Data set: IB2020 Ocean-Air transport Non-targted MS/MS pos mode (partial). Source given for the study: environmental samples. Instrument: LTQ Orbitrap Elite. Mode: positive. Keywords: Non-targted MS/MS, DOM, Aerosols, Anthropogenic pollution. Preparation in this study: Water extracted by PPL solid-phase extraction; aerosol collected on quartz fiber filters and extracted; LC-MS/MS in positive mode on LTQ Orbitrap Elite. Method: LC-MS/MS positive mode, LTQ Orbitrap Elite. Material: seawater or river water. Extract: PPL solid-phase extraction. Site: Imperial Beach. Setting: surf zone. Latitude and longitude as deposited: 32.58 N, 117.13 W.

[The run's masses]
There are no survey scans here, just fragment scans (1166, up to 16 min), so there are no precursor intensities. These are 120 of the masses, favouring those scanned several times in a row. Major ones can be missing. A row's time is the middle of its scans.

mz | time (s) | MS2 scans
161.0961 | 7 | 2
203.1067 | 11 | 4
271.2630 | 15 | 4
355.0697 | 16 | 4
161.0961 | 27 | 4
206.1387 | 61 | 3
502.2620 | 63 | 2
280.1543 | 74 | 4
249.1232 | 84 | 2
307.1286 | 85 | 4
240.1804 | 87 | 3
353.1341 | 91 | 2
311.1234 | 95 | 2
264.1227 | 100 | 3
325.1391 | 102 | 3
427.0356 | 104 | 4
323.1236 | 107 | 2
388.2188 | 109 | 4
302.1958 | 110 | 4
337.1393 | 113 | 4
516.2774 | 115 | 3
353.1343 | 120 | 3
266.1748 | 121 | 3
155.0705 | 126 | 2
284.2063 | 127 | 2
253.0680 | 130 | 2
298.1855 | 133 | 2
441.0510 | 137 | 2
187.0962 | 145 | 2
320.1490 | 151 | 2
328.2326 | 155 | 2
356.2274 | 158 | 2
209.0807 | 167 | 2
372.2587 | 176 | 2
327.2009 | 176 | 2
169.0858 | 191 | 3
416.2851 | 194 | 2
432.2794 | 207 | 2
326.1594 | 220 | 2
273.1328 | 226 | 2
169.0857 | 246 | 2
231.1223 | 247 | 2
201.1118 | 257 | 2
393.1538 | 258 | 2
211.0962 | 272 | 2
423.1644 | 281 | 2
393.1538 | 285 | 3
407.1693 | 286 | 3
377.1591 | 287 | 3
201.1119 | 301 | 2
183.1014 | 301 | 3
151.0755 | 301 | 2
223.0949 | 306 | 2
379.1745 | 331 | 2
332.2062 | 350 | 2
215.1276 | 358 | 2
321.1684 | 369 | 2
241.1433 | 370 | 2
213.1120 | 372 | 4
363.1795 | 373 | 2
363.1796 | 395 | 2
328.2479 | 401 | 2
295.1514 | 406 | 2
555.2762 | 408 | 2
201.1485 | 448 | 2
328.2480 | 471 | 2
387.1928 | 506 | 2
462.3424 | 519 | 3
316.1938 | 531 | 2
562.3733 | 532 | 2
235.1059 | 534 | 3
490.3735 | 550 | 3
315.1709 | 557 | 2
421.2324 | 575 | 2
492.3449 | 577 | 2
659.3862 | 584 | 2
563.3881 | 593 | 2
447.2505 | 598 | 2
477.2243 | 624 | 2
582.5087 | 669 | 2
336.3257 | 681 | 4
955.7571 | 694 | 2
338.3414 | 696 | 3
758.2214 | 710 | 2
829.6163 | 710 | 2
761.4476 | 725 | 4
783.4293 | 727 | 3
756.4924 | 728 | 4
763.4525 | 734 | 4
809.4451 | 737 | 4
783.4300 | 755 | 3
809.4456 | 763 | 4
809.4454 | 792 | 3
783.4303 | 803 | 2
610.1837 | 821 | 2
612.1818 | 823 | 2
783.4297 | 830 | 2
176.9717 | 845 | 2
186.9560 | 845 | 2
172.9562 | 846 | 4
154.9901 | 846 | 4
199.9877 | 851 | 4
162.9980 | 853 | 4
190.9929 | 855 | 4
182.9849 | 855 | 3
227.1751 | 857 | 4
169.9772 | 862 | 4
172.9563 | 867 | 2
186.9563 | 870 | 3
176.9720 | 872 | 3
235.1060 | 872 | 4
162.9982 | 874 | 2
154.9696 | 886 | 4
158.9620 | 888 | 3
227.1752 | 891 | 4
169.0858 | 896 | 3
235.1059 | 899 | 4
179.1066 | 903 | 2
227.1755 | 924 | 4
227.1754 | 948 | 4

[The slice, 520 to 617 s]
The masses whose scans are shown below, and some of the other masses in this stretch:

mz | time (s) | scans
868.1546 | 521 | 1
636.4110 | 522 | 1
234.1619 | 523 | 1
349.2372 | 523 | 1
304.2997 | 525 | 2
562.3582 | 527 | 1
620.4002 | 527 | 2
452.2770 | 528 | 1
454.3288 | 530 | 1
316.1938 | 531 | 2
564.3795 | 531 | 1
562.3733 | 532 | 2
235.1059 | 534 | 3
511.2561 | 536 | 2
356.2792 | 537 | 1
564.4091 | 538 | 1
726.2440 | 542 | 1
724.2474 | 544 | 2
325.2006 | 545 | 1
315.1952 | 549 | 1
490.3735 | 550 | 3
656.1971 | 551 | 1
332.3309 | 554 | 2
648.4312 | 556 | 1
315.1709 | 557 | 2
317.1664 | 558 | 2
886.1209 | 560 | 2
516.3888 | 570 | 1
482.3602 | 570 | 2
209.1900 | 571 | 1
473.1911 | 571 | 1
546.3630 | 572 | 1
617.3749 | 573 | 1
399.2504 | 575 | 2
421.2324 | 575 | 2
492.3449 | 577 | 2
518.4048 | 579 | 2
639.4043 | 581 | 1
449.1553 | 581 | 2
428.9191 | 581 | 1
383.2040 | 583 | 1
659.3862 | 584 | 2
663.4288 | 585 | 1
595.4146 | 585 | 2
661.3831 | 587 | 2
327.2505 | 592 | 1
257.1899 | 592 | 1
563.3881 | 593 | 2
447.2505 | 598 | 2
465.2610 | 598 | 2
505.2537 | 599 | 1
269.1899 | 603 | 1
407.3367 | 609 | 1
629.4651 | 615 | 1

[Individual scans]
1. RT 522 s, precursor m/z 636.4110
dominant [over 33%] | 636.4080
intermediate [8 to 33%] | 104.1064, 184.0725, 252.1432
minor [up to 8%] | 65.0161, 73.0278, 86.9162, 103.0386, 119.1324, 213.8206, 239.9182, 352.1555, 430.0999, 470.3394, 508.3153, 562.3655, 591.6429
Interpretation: Small ions: 104.1064 C5H14NO+, 103.0386 C4H7O3+, 73.0278 C3H5O2+. Commonly read as 104.1064 (choline), though other structures fit. Tentative formulas, best first: C35H58NO9+, score 0.30. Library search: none.

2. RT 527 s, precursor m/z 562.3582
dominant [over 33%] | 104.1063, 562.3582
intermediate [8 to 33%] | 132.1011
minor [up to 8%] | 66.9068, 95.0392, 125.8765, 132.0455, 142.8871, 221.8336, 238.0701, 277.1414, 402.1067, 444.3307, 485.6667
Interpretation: Tentative formulas, best first: C28H52NO10+, score 0.69. If C28H52NO10+: assigned product ions: 444.3307 C24H46NO6+, 277.1414 C16H21O4+, 238.0701 C11H12NO5+. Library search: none.

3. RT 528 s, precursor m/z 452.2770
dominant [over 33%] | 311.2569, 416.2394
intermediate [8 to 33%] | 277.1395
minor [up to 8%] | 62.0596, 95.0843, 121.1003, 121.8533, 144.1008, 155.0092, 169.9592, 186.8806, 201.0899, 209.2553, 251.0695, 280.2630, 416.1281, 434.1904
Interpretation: Lipid: LPE 16:1 (C21H42NO7P, [M+H]+).
Assigned peaks: 62.0596 C2H8NO+ | 144.1008 C7H14NO2+ | 311.2569 C19H35O3+

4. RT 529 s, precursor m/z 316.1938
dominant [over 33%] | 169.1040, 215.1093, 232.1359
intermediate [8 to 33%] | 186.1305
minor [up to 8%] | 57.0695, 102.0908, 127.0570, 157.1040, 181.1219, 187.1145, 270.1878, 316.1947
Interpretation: Ion C16H30NO3S+, likely [M+H]+ of C16H29NO3S; structure open. Confidence 0.94.
Assigned peaks: 157.1040 C9H17S+ | 169.1040 C10H17S+ | 186.1305 C10H20NS+ | 215.1093 C11H19O2S+ | 232.1359 C11H22NO2S+ (loss of C5H8O) | 270.1878 C15H28NOS+ (loss of CH2O2) | 316.1947 C16H30NO3S+ (precursor)

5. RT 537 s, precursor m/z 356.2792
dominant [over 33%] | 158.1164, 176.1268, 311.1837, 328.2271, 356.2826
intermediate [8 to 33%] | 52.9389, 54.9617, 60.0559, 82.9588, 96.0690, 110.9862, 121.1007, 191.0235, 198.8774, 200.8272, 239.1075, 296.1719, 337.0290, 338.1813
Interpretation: Ion formula probably C20H38NO4+.

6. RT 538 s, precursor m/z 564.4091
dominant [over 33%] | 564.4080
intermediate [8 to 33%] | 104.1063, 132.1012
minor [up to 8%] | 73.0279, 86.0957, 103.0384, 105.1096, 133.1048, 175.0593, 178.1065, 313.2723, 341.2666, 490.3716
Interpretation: Small ions: 132.1012 C6H14NO2+, 104.1063 C5H14NO+. Commonly read as 104.1063 (choline), though other structures fit. Tentative formulas, best first: C29H58NO9+, score 0.35. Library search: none.

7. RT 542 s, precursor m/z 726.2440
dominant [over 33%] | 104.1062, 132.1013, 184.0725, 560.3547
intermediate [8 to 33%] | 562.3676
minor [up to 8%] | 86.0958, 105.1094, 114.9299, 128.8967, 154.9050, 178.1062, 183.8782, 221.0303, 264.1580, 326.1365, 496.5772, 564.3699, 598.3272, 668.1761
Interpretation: Small ions: 132.1013 C6H14NO2+, 104.1062 C5H14NO+. Commonly read as 104.1062 (choline), though other structures fit. Formula: undetermined. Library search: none.

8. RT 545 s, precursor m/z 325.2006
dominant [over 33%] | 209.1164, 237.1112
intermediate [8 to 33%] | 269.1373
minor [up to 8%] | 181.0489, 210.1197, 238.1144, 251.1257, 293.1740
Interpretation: Ion formula probably C18H29O5+. Confidence 0.84.
Assigned peaks: 209.1164 C12H17O3+ | 237.1112 C13H17O4+ (loss of C5H12O) | 269.1373 C14H21O5+ (loss of C4H8)

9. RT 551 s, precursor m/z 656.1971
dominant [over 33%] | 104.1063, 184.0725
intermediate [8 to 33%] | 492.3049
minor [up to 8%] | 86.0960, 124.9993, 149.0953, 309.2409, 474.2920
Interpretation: Small ions: 104.1063 C5H14NO+, 86.0960 C5H12N+. Commonly read as 104.1063 (choline), though other structures fit. Formula: undetermined. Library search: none.

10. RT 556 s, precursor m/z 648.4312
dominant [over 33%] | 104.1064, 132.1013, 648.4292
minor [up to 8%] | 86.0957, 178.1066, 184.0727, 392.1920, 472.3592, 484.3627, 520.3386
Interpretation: Small ions: 132.1013 C6H14NO2+, 104.1064 C5H14NO+. Commonly read as 104.1064 (choline), though other structures fit. Formula: undetermined. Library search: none.

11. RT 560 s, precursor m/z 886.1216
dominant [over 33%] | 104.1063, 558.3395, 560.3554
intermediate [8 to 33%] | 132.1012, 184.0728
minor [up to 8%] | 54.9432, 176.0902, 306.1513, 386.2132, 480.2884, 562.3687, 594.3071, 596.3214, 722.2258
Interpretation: Small ions: 132.1012 C6H14NO2+, 104.1063 C5H14NO+. Commonly read as 104.1063 (choline), though other structures fit. Formula: undetermined. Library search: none.

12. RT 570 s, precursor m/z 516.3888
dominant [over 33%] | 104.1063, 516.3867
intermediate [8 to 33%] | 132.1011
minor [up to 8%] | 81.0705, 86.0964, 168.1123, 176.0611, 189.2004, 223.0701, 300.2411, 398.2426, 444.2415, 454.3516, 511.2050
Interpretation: [M+H]+ of C28H53NO7; a weak lead is LDGCC 18:1, CCCCCCCCC=CCCCCCCCC(=O)OCC(O)COC(OCC[N+](C)(C)C)C(=O)[O-] or something close to it. Confidence 0.62.
Assigned peaks: 104.1063 C5H14NO+ | 132.1011 C6H14NO2+ | 516.3867 C28H54NO7+ (precursor)

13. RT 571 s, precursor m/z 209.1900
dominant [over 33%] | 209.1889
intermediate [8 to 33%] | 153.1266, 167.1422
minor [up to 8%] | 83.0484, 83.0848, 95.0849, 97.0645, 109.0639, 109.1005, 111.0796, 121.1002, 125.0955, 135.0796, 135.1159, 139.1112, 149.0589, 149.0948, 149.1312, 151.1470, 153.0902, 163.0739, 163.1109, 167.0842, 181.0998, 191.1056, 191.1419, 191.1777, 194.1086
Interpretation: Composition C14H25O+; not identified further. Confidence 1.00. Likely class: Organooxygen compounds.
Assigned peaks: 83.0484 C5H7O+ | 83.0848 C6H11+ | 95.0849 C7H11+ | 97.0645 C6H9O+ | 109.0639 C7H9O+ | 109.1005 C8H13+ | 111.0796 C7H11O+ (loss of C7H14) | 121.1002 C9H13+ (loss of C5H12O) | 125.0955 C8H13O+ (loss of C6H12) | 135.1159 C10H15+ (loss of C4H10O) | 139.1112 C9H15O+ (loss of C5H10) | 149.1312 C11H17+ (loss of C3H8O) | 151.1470 C11H19+ (loss of C3H6O) | 153.1266 C10H17O+ (loss of C4H8) | 167.1422 C11H19O+ (loss of C3H6) | 191.1777 C14H23+ (loss of H2O) | 209.1889 C14H25O+ (precursor)

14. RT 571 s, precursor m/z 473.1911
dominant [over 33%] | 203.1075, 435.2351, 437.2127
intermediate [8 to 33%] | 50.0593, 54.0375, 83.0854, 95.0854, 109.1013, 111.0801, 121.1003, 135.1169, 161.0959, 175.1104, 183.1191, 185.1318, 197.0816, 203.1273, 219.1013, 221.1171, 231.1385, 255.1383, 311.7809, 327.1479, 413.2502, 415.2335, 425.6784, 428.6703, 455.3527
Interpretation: Neutral losses: HCl to 437.2127. Small ions: 121.1003 C9H13+, 111.0801 C7H11O+, 95.0854 C7H11+, 83.0854 C6H11+. Formula: undetermined. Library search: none.

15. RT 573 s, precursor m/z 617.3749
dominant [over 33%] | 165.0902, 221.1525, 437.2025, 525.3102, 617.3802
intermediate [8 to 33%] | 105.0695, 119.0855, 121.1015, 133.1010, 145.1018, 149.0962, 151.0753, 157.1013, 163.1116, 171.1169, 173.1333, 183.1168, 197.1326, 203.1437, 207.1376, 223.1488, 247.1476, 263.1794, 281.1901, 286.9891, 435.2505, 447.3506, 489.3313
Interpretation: Small ions: 165.0902 C10H13O2+, 133.1010 C10H13+, 105.0695 C8H9+. Formula: undetermined. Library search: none.

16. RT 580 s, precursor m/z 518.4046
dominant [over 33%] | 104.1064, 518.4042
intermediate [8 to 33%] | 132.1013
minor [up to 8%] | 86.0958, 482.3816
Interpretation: Composition C28H56NO7+; not identified further. Confidence 0.98.
Assigned peaks: 104.1064 C5H14NO+ | 132.1013 C6H14NO2+ | 482.3816 C28H52NO5+ (loss of 2 H2O) | 518.4042 C28H56NO7+ (precursor)

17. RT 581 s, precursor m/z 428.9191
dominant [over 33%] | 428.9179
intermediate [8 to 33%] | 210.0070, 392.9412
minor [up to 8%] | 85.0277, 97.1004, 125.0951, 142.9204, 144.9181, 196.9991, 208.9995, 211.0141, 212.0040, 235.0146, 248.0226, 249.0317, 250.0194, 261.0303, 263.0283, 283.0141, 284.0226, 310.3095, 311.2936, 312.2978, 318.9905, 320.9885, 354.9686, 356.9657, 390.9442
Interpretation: Neutral losses: HCl to 392.9412. Small ions: 85.0277 C4H5O2+. Formula: undetermined. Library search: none.

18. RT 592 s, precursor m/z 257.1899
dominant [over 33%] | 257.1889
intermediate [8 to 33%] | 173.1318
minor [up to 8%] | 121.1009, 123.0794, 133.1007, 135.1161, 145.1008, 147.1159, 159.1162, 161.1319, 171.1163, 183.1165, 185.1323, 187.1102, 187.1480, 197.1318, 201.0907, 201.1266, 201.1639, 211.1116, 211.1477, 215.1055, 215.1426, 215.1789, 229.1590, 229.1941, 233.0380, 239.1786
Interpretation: Composition C18H25O+; not identified further. Confidence 1.00.
Assigned peaks: 121.1009 C9H13+ | 123.0794 C8H11O+ | 133.1007 C10H13+ | 135.1161 C10H15+ | 145.1008 C11H13+ | 147.1159 C11H15+ | 159.1162 C12H15+ (loss of C6H10O) | 161.1319 C12H17+ (loss of C6H8O) | 171.1163 C13H15+ (loss of C5H10O) | 173.1318 C13H17+ (loss of C5H8O) | 183.1165 C14H15+ (loss of C4H10O) | 185.1323 C14H17+ (loss of C4H8O) | 187.1102 C13H15O+ (loss of C5H10) | 187.1480 C14H19+ (loss of C4H6O) | 197.1318 C15H17+ (loss of C3H8O) | 201.1266 C14H17O+ (loss of C4H8) | 211.1477 C16H19+ (loss of C2H6O) | 215.1426 C15H19O+ (loss of C3H6) | 215.1789 C16H23+ (loss of C2H2O) | 229.1941 C17H25+ (loss of CO) | 239.1786 C18H23+ (loss of H2O) | 257.1889 C18H25O+ (precursor)

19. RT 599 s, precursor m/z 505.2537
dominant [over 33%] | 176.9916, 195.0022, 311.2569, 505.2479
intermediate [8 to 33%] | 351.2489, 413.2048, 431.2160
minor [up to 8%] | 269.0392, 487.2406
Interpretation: [M+Na]+ of LPG 16:1, C22H43O9P. Confidence 0.99.
Assigned peaks: 176.9916 C3H7NaO5P+ | 195.0022 C3H9NaO6P+ | 269.0392 C6H15NaO8P+ | 311.2569 C19H35O3+ | 351.2489 C19H36NaO4+ | 413.2048 C19H35NaO6P+ (loss of C3H8O3) | 487.2406 C22H41NaO8P+ (loss of H2O) | 505.2479 C22H43NaO9P+ (precursor)

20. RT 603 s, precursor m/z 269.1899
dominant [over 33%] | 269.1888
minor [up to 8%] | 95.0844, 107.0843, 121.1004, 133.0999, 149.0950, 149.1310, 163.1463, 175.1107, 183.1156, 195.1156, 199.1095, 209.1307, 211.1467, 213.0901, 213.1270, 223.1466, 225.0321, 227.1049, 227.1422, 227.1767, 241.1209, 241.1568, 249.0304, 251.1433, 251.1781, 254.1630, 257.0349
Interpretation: Composition C19H25O+; not identified further. Confidence 0.97.
Assigned peaks: 95.0844 C7H11+ | 107.0843 C8H11+ | 121.1004 C9H13+ | 133.0999 C10H13+ | 149.0950 C10H13O+ | 149.1310 C11H17+ | 175.1107 C12H15O+ (loss of C7H10) | 183.1156 C14H15+ (loss of C5H10O) | 195.1156 C15H15+ (loss of C4H10O) | 209.1307 C16H17+ (loss of C3H8O) | 211.1467 C16H19+ (loss of C3H6O) | 213.1270 C15H17O+ (loss of C4H8) | 223.1466 C17H19+ (loss of C2H6O) | 227.1422 C16H19O+ (loss of C3H6) | 241.1568 C17H21O+ (loss of C2H4) | 251.1781 C19H23+ (loss of H2O) | 269.1888 C19H25O+ (precursor)

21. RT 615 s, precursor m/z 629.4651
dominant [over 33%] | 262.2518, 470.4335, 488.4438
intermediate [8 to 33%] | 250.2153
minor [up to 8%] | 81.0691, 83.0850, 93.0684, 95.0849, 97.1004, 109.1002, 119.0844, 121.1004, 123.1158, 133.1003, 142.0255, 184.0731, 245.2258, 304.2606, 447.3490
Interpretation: Composition C34H66N2O6P+; not identified further. Confidence 1.00. Likely class: Organic phosphoric acids and derivatives.
Assigned peaks: 95.0849 C7H11+ | 133.1003 C10H13+ | 184.0731 C5H15NO4P+ | 245.2258 C18H29+ | 250.2153 C16H28NO+ | 262.2518 C18H32N+ | 470.4335 C32H56NO+ | 488.4438 C32H58NO2+

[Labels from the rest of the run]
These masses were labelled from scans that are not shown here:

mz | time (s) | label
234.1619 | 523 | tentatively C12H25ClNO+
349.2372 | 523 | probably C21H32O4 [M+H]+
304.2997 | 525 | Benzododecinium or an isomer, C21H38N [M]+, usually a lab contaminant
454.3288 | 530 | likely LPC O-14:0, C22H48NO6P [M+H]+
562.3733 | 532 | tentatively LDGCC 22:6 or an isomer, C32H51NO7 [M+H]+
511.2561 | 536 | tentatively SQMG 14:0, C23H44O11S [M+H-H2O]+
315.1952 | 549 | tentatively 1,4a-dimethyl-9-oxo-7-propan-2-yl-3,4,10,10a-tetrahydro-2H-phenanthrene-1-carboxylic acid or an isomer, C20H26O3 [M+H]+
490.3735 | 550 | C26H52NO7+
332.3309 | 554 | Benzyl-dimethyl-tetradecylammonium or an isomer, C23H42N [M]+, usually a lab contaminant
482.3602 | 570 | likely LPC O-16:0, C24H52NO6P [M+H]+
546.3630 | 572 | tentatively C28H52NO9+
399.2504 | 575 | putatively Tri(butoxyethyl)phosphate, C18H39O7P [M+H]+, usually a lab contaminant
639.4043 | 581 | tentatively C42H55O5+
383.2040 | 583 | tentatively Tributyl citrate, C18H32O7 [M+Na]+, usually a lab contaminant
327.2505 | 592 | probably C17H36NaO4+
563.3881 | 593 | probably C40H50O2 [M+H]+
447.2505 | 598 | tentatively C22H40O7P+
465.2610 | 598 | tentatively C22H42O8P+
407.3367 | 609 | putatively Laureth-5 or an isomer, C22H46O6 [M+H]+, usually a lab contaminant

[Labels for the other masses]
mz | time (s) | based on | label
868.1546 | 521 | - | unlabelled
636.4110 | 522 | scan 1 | unlabelled
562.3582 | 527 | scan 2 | unlabelled
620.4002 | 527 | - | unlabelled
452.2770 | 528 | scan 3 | LPE 16:1, C21H42NO7P [M+H]+
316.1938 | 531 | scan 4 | probably C16H29NO3S [M+H]+
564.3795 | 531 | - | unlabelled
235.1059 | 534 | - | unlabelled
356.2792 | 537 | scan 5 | tentatively C20H38NO4+
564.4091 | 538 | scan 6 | unlabelled
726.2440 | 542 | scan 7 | unlabelled
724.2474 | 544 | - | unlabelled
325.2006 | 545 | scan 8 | tentatively C18H29O5+
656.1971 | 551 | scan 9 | unlabelled
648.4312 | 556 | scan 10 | unlabelled
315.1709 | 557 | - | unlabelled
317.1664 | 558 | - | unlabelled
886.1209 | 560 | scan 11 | unlabelled
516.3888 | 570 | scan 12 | tentatively LDGCC 18:1 or an isomer, C28H53NO7 [M+H]+
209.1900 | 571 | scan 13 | C14H25O+
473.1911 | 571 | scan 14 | unlabelled
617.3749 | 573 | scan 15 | unlabelled
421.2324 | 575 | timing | probably [M+Na]+ of the molecule that gives 399.2504 (putatively Tri(butoxyethyl)phosphate), usually a lab contaminant
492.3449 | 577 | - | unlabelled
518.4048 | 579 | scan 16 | C28H56NO7+
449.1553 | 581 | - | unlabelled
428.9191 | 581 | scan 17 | unlabelled
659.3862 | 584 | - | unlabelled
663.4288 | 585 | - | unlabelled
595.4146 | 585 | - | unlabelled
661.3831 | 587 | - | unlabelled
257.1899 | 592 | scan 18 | C18H25O+
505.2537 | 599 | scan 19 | LPG 16:1, C22H43O9P [M+Na]+
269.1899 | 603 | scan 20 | C19H25O+
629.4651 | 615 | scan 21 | C34H66N2O6P+

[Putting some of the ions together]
- At 575 s, 2 masses probably come from one molecule, putatively Tri(butoxyethyl)phosphate (C18H39O7P), usually a lab contaminant: 399.2504 [M+H]+ and 421.2324 [M+Na]+.